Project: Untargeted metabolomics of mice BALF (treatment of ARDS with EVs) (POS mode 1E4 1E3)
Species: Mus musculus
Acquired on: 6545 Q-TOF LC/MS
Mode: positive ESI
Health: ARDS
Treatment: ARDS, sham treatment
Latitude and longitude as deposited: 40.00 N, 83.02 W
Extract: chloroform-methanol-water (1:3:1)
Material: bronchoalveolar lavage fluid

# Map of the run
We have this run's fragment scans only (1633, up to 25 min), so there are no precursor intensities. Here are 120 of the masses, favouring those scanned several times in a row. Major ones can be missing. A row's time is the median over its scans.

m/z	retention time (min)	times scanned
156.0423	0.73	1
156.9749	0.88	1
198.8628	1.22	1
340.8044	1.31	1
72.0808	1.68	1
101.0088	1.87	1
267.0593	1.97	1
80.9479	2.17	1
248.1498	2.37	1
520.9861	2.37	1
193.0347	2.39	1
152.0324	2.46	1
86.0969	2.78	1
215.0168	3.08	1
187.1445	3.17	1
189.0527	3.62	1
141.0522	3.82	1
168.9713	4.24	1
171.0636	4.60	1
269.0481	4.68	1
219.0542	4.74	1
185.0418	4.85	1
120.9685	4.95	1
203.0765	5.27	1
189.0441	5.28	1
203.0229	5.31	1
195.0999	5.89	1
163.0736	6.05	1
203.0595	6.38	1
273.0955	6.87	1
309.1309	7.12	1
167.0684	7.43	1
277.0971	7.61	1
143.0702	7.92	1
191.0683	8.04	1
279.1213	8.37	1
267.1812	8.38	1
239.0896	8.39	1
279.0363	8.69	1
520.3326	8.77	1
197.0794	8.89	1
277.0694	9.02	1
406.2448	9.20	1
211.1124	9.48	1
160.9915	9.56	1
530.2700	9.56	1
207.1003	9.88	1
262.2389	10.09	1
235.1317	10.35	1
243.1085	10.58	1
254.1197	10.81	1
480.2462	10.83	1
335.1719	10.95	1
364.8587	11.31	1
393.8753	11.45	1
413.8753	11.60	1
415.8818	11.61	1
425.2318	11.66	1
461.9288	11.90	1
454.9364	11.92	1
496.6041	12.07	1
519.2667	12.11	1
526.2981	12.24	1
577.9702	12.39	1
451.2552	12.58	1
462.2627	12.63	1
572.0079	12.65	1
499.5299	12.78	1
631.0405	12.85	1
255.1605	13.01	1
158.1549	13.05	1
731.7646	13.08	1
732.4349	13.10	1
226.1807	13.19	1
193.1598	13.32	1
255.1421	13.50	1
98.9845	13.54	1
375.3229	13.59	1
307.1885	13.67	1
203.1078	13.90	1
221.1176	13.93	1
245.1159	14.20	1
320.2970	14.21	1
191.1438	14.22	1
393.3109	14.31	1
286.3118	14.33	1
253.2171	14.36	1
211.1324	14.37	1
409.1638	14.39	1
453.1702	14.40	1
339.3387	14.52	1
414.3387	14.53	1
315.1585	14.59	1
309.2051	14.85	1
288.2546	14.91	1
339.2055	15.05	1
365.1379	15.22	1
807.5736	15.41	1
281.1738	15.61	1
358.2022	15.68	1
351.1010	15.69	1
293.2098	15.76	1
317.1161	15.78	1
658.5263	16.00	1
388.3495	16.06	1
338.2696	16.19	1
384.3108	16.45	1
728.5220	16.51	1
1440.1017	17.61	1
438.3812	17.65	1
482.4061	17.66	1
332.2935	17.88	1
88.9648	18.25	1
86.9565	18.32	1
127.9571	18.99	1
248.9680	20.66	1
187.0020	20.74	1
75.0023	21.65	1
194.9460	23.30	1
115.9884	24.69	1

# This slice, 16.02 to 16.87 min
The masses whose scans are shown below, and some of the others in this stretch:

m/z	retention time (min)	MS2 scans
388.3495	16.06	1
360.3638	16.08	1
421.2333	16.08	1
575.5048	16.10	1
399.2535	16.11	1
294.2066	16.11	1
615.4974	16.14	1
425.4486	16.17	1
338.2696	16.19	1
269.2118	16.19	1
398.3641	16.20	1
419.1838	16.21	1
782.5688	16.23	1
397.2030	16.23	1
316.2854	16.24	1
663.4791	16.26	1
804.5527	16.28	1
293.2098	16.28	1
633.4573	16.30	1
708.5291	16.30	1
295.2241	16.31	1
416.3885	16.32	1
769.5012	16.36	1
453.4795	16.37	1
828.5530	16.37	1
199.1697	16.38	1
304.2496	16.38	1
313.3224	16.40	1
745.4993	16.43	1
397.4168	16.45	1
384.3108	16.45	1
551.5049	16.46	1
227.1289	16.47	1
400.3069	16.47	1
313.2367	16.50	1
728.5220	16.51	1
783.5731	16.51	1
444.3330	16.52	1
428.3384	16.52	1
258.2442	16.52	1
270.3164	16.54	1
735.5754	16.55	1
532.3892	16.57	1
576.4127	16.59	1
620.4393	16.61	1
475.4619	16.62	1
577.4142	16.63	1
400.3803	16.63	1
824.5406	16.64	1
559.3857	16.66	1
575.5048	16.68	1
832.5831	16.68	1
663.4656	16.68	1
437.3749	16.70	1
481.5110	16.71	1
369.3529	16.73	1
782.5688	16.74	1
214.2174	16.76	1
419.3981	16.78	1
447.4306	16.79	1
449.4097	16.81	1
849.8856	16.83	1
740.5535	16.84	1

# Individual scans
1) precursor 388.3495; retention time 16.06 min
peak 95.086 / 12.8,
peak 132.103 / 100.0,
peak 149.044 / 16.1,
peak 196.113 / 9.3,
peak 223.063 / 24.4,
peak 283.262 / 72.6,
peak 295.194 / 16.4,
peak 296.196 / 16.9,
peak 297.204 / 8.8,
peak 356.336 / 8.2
No annotation.

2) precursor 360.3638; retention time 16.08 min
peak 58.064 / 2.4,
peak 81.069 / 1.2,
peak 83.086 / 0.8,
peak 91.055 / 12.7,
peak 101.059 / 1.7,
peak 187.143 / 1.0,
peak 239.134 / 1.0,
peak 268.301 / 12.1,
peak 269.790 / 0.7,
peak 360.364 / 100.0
Assigned ions: 268.301 C18H38N+, 91.055 C7H7+, 81.069 C6H9+. [M]+ of C25H46N: Cetalkonium, CCCCCCCCCCCCCCCC[N+](C)(C)Cc1ccccc1, or an isomer much like it. (p = 0.93) Likely class: Benzene and substituted derivatives.

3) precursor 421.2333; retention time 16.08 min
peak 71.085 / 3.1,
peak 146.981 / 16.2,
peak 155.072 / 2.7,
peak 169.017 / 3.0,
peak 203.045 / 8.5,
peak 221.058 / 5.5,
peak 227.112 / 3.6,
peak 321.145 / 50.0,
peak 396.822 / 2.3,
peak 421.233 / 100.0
Fragments: 321.145 C12H27NaO6P+, 146.981 C2H5NaO4P+, 71.085 C5H11+. C18H39NaO7P+; most likely C18H39O7P as [M+Na]+. No structure assigned. (p = 0.95). Likely class: Organic phosphoric acids and derivatives.
Candidates for C18H39O7P [M+Na]+, with the chance of each:
Tri(butoxyethyl)phosphate, CCCCOCCOP(=O)(OCCOCCCC)OCCOCCCC (16%)
other (84%)

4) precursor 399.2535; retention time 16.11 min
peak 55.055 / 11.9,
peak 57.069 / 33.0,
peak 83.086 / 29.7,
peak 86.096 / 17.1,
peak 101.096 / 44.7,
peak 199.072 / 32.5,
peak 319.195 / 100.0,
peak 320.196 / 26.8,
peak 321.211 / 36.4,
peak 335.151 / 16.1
Elutes with scan 3, and together they fit one molecule, C18H39O7P, as [M+Na]+ there and [M+H]+ here. Going by this scan only: Not annotated.

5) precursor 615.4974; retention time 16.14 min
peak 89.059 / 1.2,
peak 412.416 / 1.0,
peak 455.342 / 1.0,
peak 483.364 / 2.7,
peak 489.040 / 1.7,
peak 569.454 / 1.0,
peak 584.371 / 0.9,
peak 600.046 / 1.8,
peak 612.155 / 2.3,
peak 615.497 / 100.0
Losses from the precursor: C2H6O to 569.454, C8H13NO5 to 412.416.

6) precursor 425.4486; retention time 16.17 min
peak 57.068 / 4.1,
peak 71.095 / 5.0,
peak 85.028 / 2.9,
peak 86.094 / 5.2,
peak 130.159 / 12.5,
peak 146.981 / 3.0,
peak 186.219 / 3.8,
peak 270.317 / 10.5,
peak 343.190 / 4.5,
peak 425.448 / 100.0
Ion formula C27H57N2O+; adduct and structure open. This scan alone may not settle the call.

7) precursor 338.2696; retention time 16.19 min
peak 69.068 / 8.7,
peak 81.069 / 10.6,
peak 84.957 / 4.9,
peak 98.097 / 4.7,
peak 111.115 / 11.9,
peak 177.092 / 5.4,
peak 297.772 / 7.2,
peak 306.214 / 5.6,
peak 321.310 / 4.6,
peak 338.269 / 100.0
Tentative composition C20H36NO3+.

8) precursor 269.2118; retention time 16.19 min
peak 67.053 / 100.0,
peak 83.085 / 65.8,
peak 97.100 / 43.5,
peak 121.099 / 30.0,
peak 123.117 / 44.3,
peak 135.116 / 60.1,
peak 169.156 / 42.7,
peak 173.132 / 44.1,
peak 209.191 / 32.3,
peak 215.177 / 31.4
Losses from the precursor: C2H4O2 to 209.191.

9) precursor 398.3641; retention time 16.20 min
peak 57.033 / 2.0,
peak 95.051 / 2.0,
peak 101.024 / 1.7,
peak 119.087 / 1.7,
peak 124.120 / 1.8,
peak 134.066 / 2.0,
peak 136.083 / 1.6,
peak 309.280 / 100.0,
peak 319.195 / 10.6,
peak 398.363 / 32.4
Tentative composition C24H48NO3+. (p = 0.88)

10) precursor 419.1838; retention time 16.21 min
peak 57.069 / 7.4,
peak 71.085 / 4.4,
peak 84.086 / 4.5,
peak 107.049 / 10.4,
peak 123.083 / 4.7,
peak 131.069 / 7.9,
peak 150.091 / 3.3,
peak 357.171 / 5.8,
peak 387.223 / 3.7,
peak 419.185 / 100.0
Tentative composition C24H28NaO5+. This ion alone may not settle the call.

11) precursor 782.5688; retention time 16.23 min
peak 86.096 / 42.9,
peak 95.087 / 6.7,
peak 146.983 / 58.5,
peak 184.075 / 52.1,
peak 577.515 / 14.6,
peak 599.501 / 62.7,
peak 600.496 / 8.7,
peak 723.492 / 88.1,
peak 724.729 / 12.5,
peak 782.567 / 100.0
Assigned product ions: 723.492 C39H73NaO8P+, 184.075 C12H10NO+. [M+Na]+ of PC 34:1, C42H82NO8P. (p = 0.92)

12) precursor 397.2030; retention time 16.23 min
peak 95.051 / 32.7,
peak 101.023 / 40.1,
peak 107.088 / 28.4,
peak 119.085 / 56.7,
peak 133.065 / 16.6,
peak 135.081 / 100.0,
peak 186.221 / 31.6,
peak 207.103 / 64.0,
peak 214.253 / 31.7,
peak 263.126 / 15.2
Tentative composition C24H29O5+. This scan alone may not settle the call.

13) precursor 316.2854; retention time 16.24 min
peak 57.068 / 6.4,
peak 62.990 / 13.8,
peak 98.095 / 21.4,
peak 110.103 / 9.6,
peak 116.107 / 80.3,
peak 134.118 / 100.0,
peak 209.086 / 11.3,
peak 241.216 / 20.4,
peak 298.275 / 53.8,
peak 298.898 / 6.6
Losses from the precursor: H2O to 298.275. Ranked ion formulas (unconfirmed): C18H38NO3+ 0.94. Top candidate: [M+H]+ of C18H37NO3. Under C18H38NO3+: fragment formulas: 298.275 C18H36NO2+, 241.216 C15H29O2+, 134.118 C6H16NO2+, 116.107 C6H14NO+.

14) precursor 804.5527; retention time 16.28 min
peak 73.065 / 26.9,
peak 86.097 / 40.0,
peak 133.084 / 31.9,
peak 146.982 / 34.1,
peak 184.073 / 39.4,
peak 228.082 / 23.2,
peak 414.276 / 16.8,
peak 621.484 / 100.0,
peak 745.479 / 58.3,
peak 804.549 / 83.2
Elutes with scan 11, and the two masses fit one molecule, C42H82NO8P, as [M+Na]+ there and [M+2Na-H]+ here. From this scan alone: Losses from the precursor: C3H9N to 745.479. Fragments: 745.479 C41H71NaO8P+, 146.982 C2H5NaO4P+, 86.097 C5H12N+. Tentatively the lipid PC 36:4 (C44H80NO8P, [M+Na]+). (p = 0.65)

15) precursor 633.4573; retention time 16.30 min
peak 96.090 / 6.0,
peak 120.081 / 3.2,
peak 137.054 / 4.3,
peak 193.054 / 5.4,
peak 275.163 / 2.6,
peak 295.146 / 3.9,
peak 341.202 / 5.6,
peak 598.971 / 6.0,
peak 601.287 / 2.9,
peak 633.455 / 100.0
Unassigned.

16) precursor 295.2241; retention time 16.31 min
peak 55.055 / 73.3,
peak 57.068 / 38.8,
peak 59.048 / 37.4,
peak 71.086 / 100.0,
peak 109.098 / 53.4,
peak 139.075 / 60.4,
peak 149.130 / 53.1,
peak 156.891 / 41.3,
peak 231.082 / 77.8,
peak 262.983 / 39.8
Unknown.

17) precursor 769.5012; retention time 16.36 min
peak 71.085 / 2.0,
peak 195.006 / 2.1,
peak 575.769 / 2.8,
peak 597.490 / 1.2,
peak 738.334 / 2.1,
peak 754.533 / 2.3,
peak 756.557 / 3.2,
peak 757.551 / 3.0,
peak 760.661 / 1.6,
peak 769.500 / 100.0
Fragments: 597.490 C39H65O4+, 71.085 C5H11+. Tentative composition C40H75NaO10P+.

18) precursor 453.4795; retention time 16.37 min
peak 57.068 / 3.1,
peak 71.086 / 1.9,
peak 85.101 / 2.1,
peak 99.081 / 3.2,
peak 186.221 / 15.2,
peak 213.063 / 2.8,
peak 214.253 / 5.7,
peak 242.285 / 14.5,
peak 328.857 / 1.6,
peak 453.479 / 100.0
Fragments: 242.285 C16H36N+, 214.253 C14H32N+, 186.221 C12H28N+, 99.081 C6H11O+, 85.101 C6H13+, 71.086 C5H11+. C29H61N2O+; most likely C29H60N2O as [M+H]+. No structure assigned. (p = 0.96). Likely class: Organic carbonic acids and derivatives.
Candidates for C29H60N2O [M+H]+, with the chance of each:
1-dodecyl-3-hexadecylurea, CCCCCCCCCCCCCCCCNC(=O)NCCCCCCCCCCCC (56%)
other (44%)

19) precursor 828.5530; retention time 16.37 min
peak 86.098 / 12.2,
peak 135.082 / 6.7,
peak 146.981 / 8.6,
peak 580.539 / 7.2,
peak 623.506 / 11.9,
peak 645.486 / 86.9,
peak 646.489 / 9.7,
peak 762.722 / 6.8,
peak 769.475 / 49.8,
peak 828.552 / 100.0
Losses from the precursor: C3H9N to 769.475. Assigned product ions: 769.475 C43H71NaO8P+, 580.539 C38H71NNaO+, 146.981 C2H5NaO4P+. C46H80NNaO8P+; most likely C46H80NO8P as [M+Na]+. No structure assigned. (p = 0.82) Likely class: Glycerophospholipids.

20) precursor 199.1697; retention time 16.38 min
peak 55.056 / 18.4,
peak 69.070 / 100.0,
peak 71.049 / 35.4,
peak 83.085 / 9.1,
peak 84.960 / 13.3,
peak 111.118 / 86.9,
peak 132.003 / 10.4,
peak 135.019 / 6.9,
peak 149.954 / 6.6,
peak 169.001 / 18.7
Assigned product ions: 111.118 C8H15+, 71.049 C4H7O+, 69.070 C5H9+. Ion formula C12H23O2+; adduct and structure open. (p = 1.00).
Candidates for C12H24O3 [M+H-H2O]+, with the chance of each:
CC(C)C(=O)OCC(C)(C)C(O)C(C)C (16%)
other (84%)

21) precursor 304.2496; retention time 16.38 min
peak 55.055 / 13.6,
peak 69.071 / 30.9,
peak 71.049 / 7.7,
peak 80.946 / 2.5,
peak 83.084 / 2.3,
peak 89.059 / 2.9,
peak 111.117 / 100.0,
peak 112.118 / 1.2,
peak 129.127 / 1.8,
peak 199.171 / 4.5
Assigned product ions: 111.117 C8H15+, 69.071 C5H9+. Tentative composition C16H34NO4+. (p = 0.69).
Candidates for C16H30O4 [M+NH4]+, with the chance of each:
2,2,4-Trimethyl-1,3-pentadienol diisobutyrate, CC(C)C(=O)OCC(C)(C)C(OC(=O)C(C)C)C(C)C (40%)
[2,2,4-trimethyl-3-(2-methylpropanoyloxy)pentyl] butanoate, CCCC(=O)OCC(C)(C)C(OC(=O)C(C)C)C(C)C (3%)
other (57%)

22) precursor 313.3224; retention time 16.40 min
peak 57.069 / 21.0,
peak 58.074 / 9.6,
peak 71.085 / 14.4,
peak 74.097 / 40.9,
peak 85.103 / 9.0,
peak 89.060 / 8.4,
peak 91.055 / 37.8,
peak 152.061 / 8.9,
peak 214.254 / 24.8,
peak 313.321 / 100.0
Fragment formulas: 91.055 C7H7+, 74.097 C4H12N+, 71.085 C5H11+, 57.069 C4H9+. Tentative composition C19H41N2O+.

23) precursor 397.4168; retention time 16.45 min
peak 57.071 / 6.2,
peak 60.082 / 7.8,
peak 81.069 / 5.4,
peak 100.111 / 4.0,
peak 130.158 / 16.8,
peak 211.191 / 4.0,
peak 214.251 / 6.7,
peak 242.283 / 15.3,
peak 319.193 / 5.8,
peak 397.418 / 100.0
Ion formula C25H53N2O+; adduct and structure open. This scan alone may not settle the call.

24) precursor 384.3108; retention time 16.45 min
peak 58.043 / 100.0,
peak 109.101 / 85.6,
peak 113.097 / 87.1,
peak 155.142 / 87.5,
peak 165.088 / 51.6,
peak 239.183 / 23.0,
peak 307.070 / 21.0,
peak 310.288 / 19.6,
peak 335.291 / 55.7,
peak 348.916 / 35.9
Tentative composition C22H42NO4+. This scan alone may not settle the call.

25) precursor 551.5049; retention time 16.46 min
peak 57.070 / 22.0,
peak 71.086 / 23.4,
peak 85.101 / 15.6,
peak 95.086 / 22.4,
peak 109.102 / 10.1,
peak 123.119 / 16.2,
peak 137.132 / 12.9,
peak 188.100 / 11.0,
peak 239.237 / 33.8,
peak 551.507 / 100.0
Fragments: 239.237 C16H31O+, 137.132 C10H17+, 95.086 C7H11+, 85.101 C6H13+, 71.086 C5H11+, 57.070 C4H9+. Ion formula C35H67O4+; adduct and structure open. (p = 0.97) Likely class: Glycerolipids.

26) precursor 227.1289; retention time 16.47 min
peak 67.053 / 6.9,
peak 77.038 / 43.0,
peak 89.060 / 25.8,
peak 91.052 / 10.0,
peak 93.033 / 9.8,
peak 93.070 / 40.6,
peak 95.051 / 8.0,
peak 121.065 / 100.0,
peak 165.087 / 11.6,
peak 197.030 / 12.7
C12H19O4+; most likely C12H18O4 as [M+H]+. No structure assigned. This scan alone may not settle the call. (p = 0.78).
Candidates for C12H18O4 [M+H]+, with the chance of each:
2-[2-(2-phenoxyethoxy)ethoxy]ethanol, OCCOCCOCCOc1ccccc1 (32%)
other (68%)

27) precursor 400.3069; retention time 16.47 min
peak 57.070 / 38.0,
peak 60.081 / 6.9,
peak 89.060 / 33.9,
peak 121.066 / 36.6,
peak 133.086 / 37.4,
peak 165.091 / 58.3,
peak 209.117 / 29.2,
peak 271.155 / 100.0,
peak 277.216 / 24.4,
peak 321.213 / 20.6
Fragment formulas: 271.155 C14H23O5+, 209.117 C12H17O3+, 165.091 C10H13O2+, 57.070 C4H9+. Ion formula C22H42NO5+; adduct and structure open. (p = 1.00) Likely class: Benzene and substituted derivatives.

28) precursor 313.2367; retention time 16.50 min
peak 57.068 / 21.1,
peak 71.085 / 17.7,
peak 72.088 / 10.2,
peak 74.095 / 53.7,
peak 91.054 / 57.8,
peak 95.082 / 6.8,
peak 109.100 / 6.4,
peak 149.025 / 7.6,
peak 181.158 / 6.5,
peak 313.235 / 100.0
Not annotated.

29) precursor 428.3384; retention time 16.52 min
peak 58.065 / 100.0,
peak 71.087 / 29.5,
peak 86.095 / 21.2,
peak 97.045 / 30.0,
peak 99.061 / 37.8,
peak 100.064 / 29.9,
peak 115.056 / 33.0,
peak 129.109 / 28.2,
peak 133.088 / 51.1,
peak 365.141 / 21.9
Tentative composition C24H46NO5+. Some main peaks are unassigned, so the spectrum may be mixed.

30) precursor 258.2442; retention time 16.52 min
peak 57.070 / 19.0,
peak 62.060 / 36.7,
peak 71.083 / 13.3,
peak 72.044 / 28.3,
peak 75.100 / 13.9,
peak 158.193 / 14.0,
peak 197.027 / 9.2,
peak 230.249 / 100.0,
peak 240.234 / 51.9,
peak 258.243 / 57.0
Fragments: 230.249 C14H32NO+, 62.060 C2H8NO+. C15H32NO2+; most likely C15H31NO2 as [M+H]+. No structure assigned. (p = 0.90).
Candidates for C15H31NO2 [M+H]+, with the chance of each:
CCCCCCCCCCCCN(C=O)CCO (in silico) (20%)
other (80%)

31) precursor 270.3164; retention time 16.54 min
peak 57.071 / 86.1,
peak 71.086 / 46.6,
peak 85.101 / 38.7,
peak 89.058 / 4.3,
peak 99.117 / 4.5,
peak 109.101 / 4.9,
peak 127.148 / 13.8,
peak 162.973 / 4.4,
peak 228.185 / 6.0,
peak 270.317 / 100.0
Fragment formulas: 71.086 C5H11+, 57.071 C4H9+. Ion formula C18H40N+; adduct and structure open. (p = 1.00) Likely class: Organonitrogen compounds.

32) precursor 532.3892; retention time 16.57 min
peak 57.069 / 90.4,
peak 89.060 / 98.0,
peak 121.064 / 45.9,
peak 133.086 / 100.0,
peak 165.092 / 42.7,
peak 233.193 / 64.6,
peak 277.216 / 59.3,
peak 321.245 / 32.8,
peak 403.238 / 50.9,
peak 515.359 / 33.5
Losses from the precursor: NH3 to 515.359. Assigned product ions: 515.359 C28H51O8+, 277.216 C18H29O2+, 165.092 C10H13O2+, 121.064 C8H9O+, 57.069 C4H9+. Likely CC(C)(C)CC(C)(C)c1ccc(OCCOCCOCCOCCOCCOCCOCCO)cc1 (C28H50O8, [M+NH4]+). (p = 0.77). Likely class: Benzene and substituted derivatives.
Candidates for C28H50O8 [M+NH4]+, with the chance of each:
CC(C)(C)CC(C)(C)c1ccc(OCCOCCOCCOCCOCCOCCOCCO)cc1 (77%)
other (23%)

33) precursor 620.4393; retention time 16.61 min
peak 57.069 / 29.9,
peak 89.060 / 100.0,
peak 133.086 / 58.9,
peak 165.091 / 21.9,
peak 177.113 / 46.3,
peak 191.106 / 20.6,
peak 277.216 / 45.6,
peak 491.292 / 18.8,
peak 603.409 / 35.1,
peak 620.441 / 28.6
Assigned product ions: 603.409 C32H59O10+, 277.216 C18H29O2+, 177.113 C8H17O4+, 133.086 C6H13O3+, 89.060 C4H9O2+, 57.069 C4H9+. C32H62NO10+; most likely C32H58O10 as [M+NH4]+. No structure assigned. (p = 0.86). Likely class: Phenol ethers.
Candidates for C32H58O10 [M+NH4]+, with the chance of each:
CCCCCCCCc1ccc(OCCOCCOCCOCCOCCOCCOCCOCCOCCO)cc1 (43%)
CC(C)CCCCCc1ccc(OCCOCCOCCOCCOCCOCCOCCOCCOCCO)cc1 (10%)
other (47%)

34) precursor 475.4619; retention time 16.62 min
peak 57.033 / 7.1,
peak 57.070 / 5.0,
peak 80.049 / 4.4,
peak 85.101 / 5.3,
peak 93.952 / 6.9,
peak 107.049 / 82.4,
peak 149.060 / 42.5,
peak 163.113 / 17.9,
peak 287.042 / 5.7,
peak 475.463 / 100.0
Not annotated.

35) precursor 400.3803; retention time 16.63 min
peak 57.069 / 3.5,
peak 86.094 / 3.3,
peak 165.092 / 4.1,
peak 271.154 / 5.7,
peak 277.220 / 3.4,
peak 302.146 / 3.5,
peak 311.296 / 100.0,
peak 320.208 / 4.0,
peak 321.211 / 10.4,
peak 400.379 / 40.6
Tentative composition C24H50NO3+. (p = 0.80)

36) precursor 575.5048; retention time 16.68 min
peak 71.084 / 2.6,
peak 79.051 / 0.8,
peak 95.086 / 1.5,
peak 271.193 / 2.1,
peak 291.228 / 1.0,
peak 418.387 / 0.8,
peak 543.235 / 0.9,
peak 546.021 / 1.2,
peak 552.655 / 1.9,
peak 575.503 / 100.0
Not annotated.

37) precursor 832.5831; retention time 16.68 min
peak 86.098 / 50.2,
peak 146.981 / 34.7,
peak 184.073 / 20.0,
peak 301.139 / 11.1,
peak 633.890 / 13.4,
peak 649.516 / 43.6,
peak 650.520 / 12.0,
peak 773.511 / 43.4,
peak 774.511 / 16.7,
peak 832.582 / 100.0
Losses from the precursor: C3H9N to 773.511. Assigned ions: 773.511 C43H75NaO8P+, 146.981 C2H5NaO4P+. Tentative composition C46H84NNaO8P+. (p = 0.75) Likely class: Glycerophospholipids.

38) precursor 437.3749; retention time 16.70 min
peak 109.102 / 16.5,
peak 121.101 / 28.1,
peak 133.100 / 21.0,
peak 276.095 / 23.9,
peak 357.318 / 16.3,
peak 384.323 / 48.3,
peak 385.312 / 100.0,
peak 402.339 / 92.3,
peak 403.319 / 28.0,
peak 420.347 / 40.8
Losses from the precursor: NH3 to 420.347.

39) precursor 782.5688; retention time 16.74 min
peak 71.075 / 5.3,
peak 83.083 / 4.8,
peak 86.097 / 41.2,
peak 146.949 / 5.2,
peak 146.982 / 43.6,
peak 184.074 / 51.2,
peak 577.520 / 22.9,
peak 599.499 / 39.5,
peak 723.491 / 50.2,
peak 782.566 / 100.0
Losses from the precursor: C3H9N to 723.491. Fragments: 723.491 C39H73NaO8P+, 146.982 C2H5NaO4P+, 86.097 C5H12N+. Tentative composition C42H82NNaO8P+. (p = 0.80) Likely class: Glycerophospholipids.

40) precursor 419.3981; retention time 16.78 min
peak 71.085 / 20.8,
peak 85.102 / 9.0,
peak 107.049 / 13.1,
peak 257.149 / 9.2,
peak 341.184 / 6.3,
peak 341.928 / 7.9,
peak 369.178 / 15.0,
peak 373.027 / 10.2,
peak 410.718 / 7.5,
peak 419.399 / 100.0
Ion formula C25H52N2NaO+; adduct and structure open. This ion alone may not settle the call.

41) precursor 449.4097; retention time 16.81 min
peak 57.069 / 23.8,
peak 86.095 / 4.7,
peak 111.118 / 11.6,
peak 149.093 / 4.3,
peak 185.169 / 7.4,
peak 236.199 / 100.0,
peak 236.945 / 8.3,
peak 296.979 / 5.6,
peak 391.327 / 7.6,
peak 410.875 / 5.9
Unknown.

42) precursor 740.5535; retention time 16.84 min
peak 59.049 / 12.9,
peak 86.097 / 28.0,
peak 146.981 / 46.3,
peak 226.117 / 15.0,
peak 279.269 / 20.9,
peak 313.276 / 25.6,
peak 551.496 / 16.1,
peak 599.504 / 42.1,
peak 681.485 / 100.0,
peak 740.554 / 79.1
Not annotated.

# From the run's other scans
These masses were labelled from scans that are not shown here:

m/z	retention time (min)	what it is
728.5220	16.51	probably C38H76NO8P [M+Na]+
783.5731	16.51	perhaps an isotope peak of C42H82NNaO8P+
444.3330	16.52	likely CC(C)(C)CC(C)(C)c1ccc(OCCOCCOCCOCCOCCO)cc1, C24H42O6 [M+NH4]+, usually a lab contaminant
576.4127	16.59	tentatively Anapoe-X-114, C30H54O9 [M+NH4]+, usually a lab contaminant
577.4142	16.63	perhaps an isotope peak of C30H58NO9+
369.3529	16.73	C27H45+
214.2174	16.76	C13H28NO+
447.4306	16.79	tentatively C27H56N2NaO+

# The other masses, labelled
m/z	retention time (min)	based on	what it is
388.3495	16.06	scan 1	unlabelled
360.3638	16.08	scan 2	Cetalkonium or an isomer, C25H46N [M]+, usually a lab contaminant
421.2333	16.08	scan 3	probably C18H39O7P [M+Na]+
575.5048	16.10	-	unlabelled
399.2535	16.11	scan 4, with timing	probably [M+H]+ of the molecule that gives 421.2333 (C18H39O7P)
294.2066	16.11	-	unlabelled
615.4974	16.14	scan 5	unlabelled
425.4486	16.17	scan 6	probably C27H57N2O+
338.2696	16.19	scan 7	tentatively C20H36NO3+
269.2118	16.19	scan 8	unlabelled
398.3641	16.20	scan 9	tentatively C24H48NO3+
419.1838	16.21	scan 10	tentatively C24H28NaO5+
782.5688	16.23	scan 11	PC 34:1, C42H82NO8P [M+Na]+
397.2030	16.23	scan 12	tentatively C24H29O5+
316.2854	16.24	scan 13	unlabelled
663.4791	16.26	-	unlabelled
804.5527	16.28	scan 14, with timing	tentatively PC 36:4, C44H80NO8P [M+Na]+, though it may just be [M+2Na-H]+ of the molecule that gives 782.5688 (PC 34:1)
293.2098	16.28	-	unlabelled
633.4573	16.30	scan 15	unlabelled
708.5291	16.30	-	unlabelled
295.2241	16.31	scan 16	unlabelled
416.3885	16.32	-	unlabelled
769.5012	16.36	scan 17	tentatively C40H75NaO10P+
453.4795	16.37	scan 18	probably C29H60N2O [M+H]+
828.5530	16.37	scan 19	probably C46H80NO8P [M+Na]+
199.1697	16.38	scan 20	C12H23O2+
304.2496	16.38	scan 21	tentatively C16H34NO4+
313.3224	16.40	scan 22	tentatively C19H41N2O+
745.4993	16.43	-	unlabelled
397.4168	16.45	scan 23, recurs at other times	probably C25H53N2O+ (perhaps background, or a peak's tail)
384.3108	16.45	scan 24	tentatively C22H42NO4+
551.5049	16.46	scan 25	C35H67O4+
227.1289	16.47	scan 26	probably C12H18O4 [M+H]+
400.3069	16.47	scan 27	C22H42NO5+
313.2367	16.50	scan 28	unlabelled
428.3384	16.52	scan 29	tentatively C24H46NO5+ (the spectrum may be mixed)
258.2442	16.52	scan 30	probably C15H31NO2 [M+H]+
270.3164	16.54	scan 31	C18H40N+
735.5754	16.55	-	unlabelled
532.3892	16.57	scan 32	likely CC(C)(C)CC(C)(C)c1ccc(OCCOCCOCCOCCOCCOCCOCCO)cc1, C28H50O8 [M+NH4]+, usually a lab contaminant
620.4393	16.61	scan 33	probably C32H58O10 [M+NH4]+
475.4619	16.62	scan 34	unlabelled
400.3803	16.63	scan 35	tentatively C24H50NO3+
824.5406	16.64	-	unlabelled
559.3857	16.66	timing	probably [M+H]+ of the molecule that gives 576.4127 (tentatively Anapoe-X-114), usually a lab contaminant
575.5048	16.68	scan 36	unlabelled
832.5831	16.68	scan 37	tentatively C46H84NNaO8P+
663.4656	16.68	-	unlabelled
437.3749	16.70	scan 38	unlabelled
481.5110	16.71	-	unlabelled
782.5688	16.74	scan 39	tentatively C42H82NNaO8P+
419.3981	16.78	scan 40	probably C25H52N2NaO+
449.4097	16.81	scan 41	unlabelled
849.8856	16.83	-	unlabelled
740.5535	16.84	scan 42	unlabelled

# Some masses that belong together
- At 16.08 min, 2 masses probably come from one molecule, C18H39O7P: 421.2333 [M+Na]+ and 399.2535 [M+H]+.
- At 16.59 min, 2 masses probably come from one molecule, tentatively Anapoe-X-114 (C30H54O9), usually a lab contaminant: 576.4127 [M+NH4]+ and 559.3857 [M+H]+.